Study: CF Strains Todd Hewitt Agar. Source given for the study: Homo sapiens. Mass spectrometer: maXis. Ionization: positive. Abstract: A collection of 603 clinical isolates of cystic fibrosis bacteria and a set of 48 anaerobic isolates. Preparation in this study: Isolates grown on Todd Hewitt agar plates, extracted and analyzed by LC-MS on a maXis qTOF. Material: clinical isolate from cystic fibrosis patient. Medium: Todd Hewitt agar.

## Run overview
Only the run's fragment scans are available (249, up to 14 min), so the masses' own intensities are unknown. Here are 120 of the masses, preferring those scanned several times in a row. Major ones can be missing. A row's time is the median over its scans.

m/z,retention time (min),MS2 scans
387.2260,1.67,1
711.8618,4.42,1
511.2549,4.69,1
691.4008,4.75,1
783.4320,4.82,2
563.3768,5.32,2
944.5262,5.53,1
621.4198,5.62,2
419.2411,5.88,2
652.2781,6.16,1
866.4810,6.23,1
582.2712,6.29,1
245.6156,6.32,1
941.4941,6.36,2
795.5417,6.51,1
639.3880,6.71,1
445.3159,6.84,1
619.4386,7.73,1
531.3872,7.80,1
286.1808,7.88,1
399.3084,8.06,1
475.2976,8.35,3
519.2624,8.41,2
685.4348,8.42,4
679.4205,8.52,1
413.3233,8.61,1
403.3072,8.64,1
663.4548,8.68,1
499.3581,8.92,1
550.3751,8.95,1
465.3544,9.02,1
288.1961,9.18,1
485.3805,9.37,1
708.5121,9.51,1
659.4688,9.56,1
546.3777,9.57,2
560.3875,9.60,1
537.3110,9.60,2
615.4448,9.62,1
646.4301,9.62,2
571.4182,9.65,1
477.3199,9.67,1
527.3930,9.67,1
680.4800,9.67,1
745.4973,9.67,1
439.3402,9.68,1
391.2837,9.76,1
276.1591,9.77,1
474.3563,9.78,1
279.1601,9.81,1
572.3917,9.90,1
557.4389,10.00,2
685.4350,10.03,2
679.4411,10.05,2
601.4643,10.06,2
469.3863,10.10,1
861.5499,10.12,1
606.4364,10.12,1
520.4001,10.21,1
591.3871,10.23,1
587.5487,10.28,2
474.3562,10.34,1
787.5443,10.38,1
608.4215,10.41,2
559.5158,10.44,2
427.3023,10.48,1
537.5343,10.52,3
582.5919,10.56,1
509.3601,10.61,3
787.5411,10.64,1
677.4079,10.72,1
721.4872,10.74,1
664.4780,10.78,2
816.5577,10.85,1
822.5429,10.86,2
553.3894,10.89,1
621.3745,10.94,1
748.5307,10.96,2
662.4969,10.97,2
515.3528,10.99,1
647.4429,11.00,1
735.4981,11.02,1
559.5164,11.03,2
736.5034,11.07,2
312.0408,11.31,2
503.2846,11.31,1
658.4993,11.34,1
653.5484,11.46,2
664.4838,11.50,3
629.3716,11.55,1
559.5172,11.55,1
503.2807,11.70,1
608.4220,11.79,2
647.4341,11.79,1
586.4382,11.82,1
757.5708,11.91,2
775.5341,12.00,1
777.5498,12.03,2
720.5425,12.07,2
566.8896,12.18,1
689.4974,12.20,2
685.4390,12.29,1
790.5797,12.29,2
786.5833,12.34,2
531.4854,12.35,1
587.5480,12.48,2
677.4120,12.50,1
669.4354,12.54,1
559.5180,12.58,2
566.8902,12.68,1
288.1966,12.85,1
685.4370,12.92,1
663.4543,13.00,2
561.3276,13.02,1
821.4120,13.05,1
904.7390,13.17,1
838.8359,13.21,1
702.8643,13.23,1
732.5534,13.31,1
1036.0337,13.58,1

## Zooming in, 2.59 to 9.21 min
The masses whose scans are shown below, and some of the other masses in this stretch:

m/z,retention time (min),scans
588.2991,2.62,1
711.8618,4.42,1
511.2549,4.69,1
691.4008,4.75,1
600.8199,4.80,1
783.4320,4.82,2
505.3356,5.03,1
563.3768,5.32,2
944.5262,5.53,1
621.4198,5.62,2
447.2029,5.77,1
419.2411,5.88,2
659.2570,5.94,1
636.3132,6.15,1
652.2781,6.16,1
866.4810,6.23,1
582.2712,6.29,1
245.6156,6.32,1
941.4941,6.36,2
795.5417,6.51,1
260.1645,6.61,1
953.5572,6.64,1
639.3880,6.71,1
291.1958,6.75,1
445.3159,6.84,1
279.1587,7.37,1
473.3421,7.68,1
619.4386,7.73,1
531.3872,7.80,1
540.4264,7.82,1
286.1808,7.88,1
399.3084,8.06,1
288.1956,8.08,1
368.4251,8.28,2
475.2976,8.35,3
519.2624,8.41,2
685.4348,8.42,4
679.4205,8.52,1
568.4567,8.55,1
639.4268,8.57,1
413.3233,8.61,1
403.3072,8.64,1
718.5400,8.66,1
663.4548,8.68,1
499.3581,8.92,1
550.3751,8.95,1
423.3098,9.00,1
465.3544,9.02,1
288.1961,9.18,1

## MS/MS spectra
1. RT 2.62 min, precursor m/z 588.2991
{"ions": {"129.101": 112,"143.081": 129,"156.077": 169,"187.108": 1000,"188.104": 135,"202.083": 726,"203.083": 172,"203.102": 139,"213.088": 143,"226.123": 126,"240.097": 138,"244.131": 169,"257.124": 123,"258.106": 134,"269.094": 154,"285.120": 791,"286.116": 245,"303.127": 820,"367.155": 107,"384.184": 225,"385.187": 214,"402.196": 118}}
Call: Likely formula C24H41N7O10 ([M+H]+, ion C24H42N7O10+). (p = 0.88). Likely class: Carboxylic acids and derivatives. A better scan would help confirm this.
Fragment ions:
- m/z 129.101 C6H13N2O+
- m/z 143.081 C6H11N2O2+
- m/z 156.077 C6H10N3O2+
- m/z 187.108 C8H15N2O3+
- m/z 213.088 C10H9N6+
- m/z 226.123 C15H16NO+

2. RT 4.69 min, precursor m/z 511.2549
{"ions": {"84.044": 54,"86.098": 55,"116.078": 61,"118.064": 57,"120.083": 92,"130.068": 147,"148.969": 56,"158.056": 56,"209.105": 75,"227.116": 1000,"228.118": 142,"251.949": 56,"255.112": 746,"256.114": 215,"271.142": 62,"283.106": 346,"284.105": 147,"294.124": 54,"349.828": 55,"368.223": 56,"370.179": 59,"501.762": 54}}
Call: Likely formula C27H34N4O6 ([M+H]+, ion C27H35N4O6+). A better scan would help confirm this. (p = 0.90).
Fragment ions:
- m/z 84.044 C4H6NO+
- m/z 118.064 C8H8N+
- m/z 158.056 C5H8N3O3+
- m/z 209.105 C14H13N2+
- m/z 227.116 C14H15N2O+
- m/z 255.112 C15H15N2O2+
- m/z 271.142 C16H19N2O2+
- m/z 283.106 C16H15N2O3+
- m/z 294.124 C17H16N3O2+
- m/z 370.179 C25H24NO2+

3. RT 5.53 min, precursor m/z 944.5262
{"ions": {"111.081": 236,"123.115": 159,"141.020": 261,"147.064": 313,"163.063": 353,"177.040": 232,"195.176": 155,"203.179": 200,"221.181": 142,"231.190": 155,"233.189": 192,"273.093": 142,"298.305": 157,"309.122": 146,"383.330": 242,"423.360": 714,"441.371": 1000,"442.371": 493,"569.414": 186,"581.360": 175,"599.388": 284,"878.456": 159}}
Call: Ion formula probably C47H78NO18+. (p = 0.57).
Fragment ions:
- m/z 111.081 C7H11O+
- m/z 123.115 C9H15+
- m/z 147.064 C6H11O4+
- m/z 203.179 C15H23+
- m/z 233.189 C16H25O+
- m/z 383.330 C27H43O+
- m/z 423.360 C30H47O+
- m/z 441.371 C30H49O2+
- m/z 569.414 C36H57O5+
- m/z 599.388 C36H55O7+
- m/z 878.456 C45H68NO16+

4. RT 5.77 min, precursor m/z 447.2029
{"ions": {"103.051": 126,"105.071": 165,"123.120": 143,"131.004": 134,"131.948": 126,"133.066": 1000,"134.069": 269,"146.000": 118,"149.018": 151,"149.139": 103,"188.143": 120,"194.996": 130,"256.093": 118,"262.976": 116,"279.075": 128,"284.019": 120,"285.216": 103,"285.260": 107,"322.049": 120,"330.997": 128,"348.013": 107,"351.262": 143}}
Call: Ion formula probably C24H31O8+. A better scan would help confirm this. Much of the strong signal is not assigned to this ion.

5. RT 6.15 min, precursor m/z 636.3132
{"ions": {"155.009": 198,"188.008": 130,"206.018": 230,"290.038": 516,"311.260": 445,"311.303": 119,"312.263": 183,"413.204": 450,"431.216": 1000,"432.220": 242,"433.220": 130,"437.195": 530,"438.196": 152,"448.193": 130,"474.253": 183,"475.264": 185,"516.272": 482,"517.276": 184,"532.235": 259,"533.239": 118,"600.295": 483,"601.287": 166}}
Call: Candidate ion formulas, none certain: C29H51NO12P+ 0.77; C34H47NNaO9+ 0.11. Top candidate: [M+H]+ of C29H50NO12P. Assuming C29H51NO12P+: fragments: 516.272 C25H43NO8P+, 448.193 C16H35NO11P+, 437.195 C19H34O9P+, 431.216 C21H36O7P+, 155.009 C3H8O5P+. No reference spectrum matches.

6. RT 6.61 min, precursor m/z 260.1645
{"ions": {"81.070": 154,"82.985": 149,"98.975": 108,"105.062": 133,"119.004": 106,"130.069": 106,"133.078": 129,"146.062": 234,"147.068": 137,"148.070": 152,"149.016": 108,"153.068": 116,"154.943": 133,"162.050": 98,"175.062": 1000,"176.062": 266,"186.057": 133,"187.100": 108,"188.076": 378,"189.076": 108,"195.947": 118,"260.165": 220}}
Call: Likely formula C16H21NO2 ([M+H]+, ion C16H22NO2+). Much of the strong signal is not assigned to this ion.

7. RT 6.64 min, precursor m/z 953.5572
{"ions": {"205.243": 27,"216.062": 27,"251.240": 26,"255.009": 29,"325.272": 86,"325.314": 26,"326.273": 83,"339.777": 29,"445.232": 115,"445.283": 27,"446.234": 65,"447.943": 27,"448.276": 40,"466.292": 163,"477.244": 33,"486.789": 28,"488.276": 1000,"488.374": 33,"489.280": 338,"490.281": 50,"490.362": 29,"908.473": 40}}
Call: Tentatively the lipid LPE 17:1 (C22H44NO7P, [2M+Na]+). This ion alone may not settle the call. (p = 0.63)

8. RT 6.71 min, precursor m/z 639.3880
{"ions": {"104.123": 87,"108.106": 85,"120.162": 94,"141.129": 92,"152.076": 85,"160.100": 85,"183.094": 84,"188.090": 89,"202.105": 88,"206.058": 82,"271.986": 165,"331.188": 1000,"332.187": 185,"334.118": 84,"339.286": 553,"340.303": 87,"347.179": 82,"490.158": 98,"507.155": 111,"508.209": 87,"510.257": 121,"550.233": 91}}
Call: Ion formula probably C36H56NaO8+. A better scan would help confirm this. (p = 0.83)

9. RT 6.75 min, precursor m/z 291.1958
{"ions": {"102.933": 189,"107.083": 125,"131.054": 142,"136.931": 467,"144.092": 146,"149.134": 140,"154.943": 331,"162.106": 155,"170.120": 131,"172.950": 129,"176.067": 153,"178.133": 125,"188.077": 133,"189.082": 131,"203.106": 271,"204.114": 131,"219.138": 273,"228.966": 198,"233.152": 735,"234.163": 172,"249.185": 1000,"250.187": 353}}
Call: Ion formula probably C18H27O3+. Much of the strong signal is not assigned to this ion.

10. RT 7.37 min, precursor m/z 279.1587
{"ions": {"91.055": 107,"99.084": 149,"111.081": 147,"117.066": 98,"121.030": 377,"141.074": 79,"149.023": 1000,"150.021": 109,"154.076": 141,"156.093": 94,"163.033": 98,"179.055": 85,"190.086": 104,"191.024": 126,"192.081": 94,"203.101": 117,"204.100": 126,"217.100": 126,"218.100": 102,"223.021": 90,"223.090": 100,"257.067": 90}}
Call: Likely formula C16H22O4 ([M+H]+, ion C16H23O4+).

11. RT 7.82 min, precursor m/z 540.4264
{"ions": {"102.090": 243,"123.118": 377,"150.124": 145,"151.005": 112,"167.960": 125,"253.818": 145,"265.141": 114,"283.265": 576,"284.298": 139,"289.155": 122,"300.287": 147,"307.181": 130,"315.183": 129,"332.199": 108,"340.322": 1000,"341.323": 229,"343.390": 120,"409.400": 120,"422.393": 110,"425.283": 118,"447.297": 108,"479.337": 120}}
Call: Ion formula probably C31H58NO6+.

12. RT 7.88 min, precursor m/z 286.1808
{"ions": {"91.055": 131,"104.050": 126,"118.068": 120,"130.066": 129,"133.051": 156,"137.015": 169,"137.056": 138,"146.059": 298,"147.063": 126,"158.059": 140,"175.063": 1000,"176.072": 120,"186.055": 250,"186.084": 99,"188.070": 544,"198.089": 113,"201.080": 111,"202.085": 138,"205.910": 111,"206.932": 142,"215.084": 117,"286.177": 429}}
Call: Likely formula C18H23NO2 ([M+H]+, ion C18H24NO2+). (p = 0.88). Likely class: Quinolines and derivatives.
Fragment ions:
- m/z 91.055 C7H7+
- m/z 104.050 C7H6N+
- m/z 146.059 C9H8NO+
- m/z 158.059 C10H8NO+
- m/z 186.055 C11H8NO2+
- m/z 188.070 C11H10NO2+ loss of C7H14
- m/z 198.089 C13H12NO+ loss of C5H12O
- m/z 202.085 C12H12NO2+ loss of C6H12
- m/z 286.177 C18H24NO2+ (precursor)
Ranked candidates for C18H23NO2 [M+H]+:
- 0.30 1-hydroxy-2-(non-1-en-1-yl)quinolin-4-one, CCCCCCCC=Cc1cc(=O)c2ccccc2n1O
- 0.04 1-hydroxy-2-[(E)-non-2-enyl]quinolin-4-one, CCCCCCC=CCc1cc(=O)c2ccccc2n1O
- 0.66 something else

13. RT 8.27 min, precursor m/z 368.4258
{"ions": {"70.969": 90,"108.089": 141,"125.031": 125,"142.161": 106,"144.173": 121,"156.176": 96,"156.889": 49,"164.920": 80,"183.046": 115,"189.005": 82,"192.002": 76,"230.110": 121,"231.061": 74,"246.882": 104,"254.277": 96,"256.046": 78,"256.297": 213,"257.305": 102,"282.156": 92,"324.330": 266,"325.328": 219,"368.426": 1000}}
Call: Ion formula probably C25H54N+.

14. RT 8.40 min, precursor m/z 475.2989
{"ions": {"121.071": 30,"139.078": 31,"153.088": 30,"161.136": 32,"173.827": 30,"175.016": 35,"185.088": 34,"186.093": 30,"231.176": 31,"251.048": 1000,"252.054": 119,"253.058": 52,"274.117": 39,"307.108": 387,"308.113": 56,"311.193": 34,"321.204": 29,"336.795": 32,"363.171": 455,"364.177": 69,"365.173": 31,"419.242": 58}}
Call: Ion formula probably C28H44O4P+.

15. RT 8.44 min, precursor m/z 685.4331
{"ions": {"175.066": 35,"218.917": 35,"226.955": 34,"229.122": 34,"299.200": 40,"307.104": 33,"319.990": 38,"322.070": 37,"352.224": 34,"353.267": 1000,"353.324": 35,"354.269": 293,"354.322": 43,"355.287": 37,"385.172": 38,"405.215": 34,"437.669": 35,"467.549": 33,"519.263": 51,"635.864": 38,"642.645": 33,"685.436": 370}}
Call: Ion formula probably C42H63NaO4P+. This ion alone may not settle the call.

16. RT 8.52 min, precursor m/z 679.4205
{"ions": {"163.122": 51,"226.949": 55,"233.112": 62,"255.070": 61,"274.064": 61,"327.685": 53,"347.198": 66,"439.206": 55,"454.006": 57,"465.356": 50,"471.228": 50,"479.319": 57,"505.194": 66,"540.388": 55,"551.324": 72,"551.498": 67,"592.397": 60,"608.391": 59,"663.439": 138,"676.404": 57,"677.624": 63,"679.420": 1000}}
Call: Ion formula probably C39H60NaO8+. This ion alone may not settle the call.

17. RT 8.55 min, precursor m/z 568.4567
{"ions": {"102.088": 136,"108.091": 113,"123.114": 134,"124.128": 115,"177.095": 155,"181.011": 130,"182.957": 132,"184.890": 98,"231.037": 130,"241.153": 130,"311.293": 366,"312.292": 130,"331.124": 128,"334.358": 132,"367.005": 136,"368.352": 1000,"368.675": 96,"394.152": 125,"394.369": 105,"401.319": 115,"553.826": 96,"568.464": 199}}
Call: Ion formula probably C33H62NO6+. A better scan would help confirm this.

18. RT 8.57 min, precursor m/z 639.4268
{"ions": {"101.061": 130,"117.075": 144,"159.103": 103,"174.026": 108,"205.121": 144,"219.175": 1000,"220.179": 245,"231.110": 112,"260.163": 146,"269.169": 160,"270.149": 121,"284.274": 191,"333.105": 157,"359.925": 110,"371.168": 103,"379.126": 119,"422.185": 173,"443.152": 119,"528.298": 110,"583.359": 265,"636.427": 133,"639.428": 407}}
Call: Ion formula probably C39H59O7+. This ion alone may not settle the call.

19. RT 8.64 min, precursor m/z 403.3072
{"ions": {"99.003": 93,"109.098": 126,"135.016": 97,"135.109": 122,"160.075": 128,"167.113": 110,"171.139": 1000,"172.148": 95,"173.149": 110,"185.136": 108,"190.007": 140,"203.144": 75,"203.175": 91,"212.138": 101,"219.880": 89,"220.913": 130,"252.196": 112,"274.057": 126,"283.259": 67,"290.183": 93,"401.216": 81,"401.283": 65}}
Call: Ion formula probably C22H43O6+. A better scan would help confirm this. Much of the strong signal is not assigned to this ion.

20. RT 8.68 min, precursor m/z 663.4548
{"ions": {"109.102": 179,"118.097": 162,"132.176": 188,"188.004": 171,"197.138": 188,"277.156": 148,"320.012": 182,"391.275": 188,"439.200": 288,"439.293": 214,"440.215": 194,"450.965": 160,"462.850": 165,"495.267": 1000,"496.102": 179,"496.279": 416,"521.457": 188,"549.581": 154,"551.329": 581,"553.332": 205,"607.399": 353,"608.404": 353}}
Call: [M+H]+ of C42H63O4P; best candidate, uncertain: Tris(2,4-di-tert-butylphenyl)phosphate, CC(C)(C)c1ccc(OP(=O)(Oc2ccc(C(C)(C)C)cc2C(C)(C)C)Oc2ccc(C(C)(C)C)cc2C(C)(C)C)c(C(C)(C)C)c1.

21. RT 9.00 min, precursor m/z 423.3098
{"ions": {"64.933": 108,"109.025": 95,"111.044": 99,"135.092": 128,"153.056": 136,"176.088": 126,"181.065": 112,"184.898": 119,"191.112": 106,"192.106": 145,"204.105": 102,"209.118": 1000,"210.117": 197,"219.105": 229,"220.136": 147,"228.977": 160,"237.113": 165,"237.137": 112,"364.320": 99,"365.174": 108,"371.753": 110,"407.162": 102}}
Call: Ion formula probably C25H43O5+. Much of the strong signal is not assigned to this ion.

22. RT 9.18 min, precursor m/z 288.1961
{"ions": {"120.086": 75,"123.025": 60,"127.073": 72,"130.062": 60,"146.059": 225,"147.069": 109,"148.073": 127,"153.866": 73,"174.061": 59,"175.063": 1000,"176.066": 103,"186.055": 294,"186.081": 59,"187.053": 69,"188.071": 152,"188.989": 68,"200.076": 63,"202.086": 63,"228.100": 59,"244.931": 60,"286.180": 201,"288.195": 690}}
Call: Ion formula C18H26NO2+; adduct and structure open. A better scan would help confirm this. (p = 0.94).
Fragment ions:
- m/z 146.059 C9H8NO+
- m/z 188.071 C11H10NO2+
- m/z 202.086 C12H12NO2+ loss of C6H14
- m/z 288.195 C18H26NO2+ (precursor)

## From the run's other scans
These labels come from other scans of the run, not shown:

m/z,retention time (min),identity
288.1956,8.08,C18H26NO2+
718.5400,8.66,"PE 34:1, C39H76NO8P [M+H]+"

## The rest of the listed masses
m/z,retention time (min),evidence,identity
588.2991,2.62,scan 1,probably C24H41N7O10 [M+H]+
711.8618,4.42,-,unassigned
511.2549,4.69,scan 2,probably C27H34N4O6 [M+H]+
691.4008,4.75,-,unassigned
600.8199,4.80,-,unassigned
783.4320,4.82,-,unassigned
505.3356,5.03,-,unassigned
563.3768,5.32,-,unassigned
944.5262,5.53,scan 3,tentatively C47H78NO18+
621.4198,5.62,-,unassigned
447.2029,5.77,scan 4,tentatively C24H31O8+ (the spectrum may be mixed)
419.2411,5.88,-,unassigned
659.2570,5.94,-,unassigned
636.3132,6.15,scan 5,unassigned
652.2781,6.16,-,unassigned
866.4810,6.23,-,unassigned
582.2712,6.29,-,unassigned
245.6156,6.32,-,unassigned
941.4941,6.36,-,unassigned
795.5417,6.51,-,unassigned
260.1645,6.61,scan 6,probably C16H21NO2 [M+H]+ (the spectrum may be mixed)
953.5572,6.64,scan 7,"tentatively LPE 17:1, C22H44NO7P [2M+Na]+"
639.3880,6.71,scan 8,tentatively C36H56NaO8+
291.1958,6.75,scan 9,tentatively C18H27O3+ (the spectrum may be mixed)
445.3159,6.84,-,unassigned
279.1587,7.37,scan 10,probably C16H22O4 [M+H]+
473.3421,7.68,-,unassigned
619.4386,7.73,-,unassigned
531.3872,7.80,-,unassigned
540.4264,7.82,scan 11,tentatively C31H58NO6+
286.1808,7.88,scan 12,probably C18H23NO2 [M+H]+
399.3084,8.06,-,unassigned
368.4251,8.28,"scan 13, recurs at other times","tentatively C25H54N+ (perhaps background, or a peak's tail)"
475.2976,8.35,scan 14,tentatively C28H44O4P+
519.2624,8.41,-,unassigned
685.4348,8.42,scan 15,tentatively C42H63NaO4P+
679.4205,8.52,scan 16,tentatively C39H60NaO8+
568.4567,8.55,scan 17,tentatively C33H62NO6+
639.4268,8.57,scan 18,tentatively C39H59O7+
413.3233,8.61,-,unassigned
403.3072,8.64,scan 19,tentatively C22H43O6+ (the spectrum may be mixed)
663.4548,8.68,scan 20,"tentatively Tris(2,4-di-tert-butylphenyl)phosphate, C42H63O4P [M+H]+, usually a lab contaminant"
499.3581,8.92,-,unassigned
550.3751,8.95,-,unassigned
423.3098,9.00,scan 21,tentatively C25H43O5+ (the spectrum may be mixed)
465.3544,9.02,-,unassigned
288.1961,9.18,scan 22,probably C18H26NO2+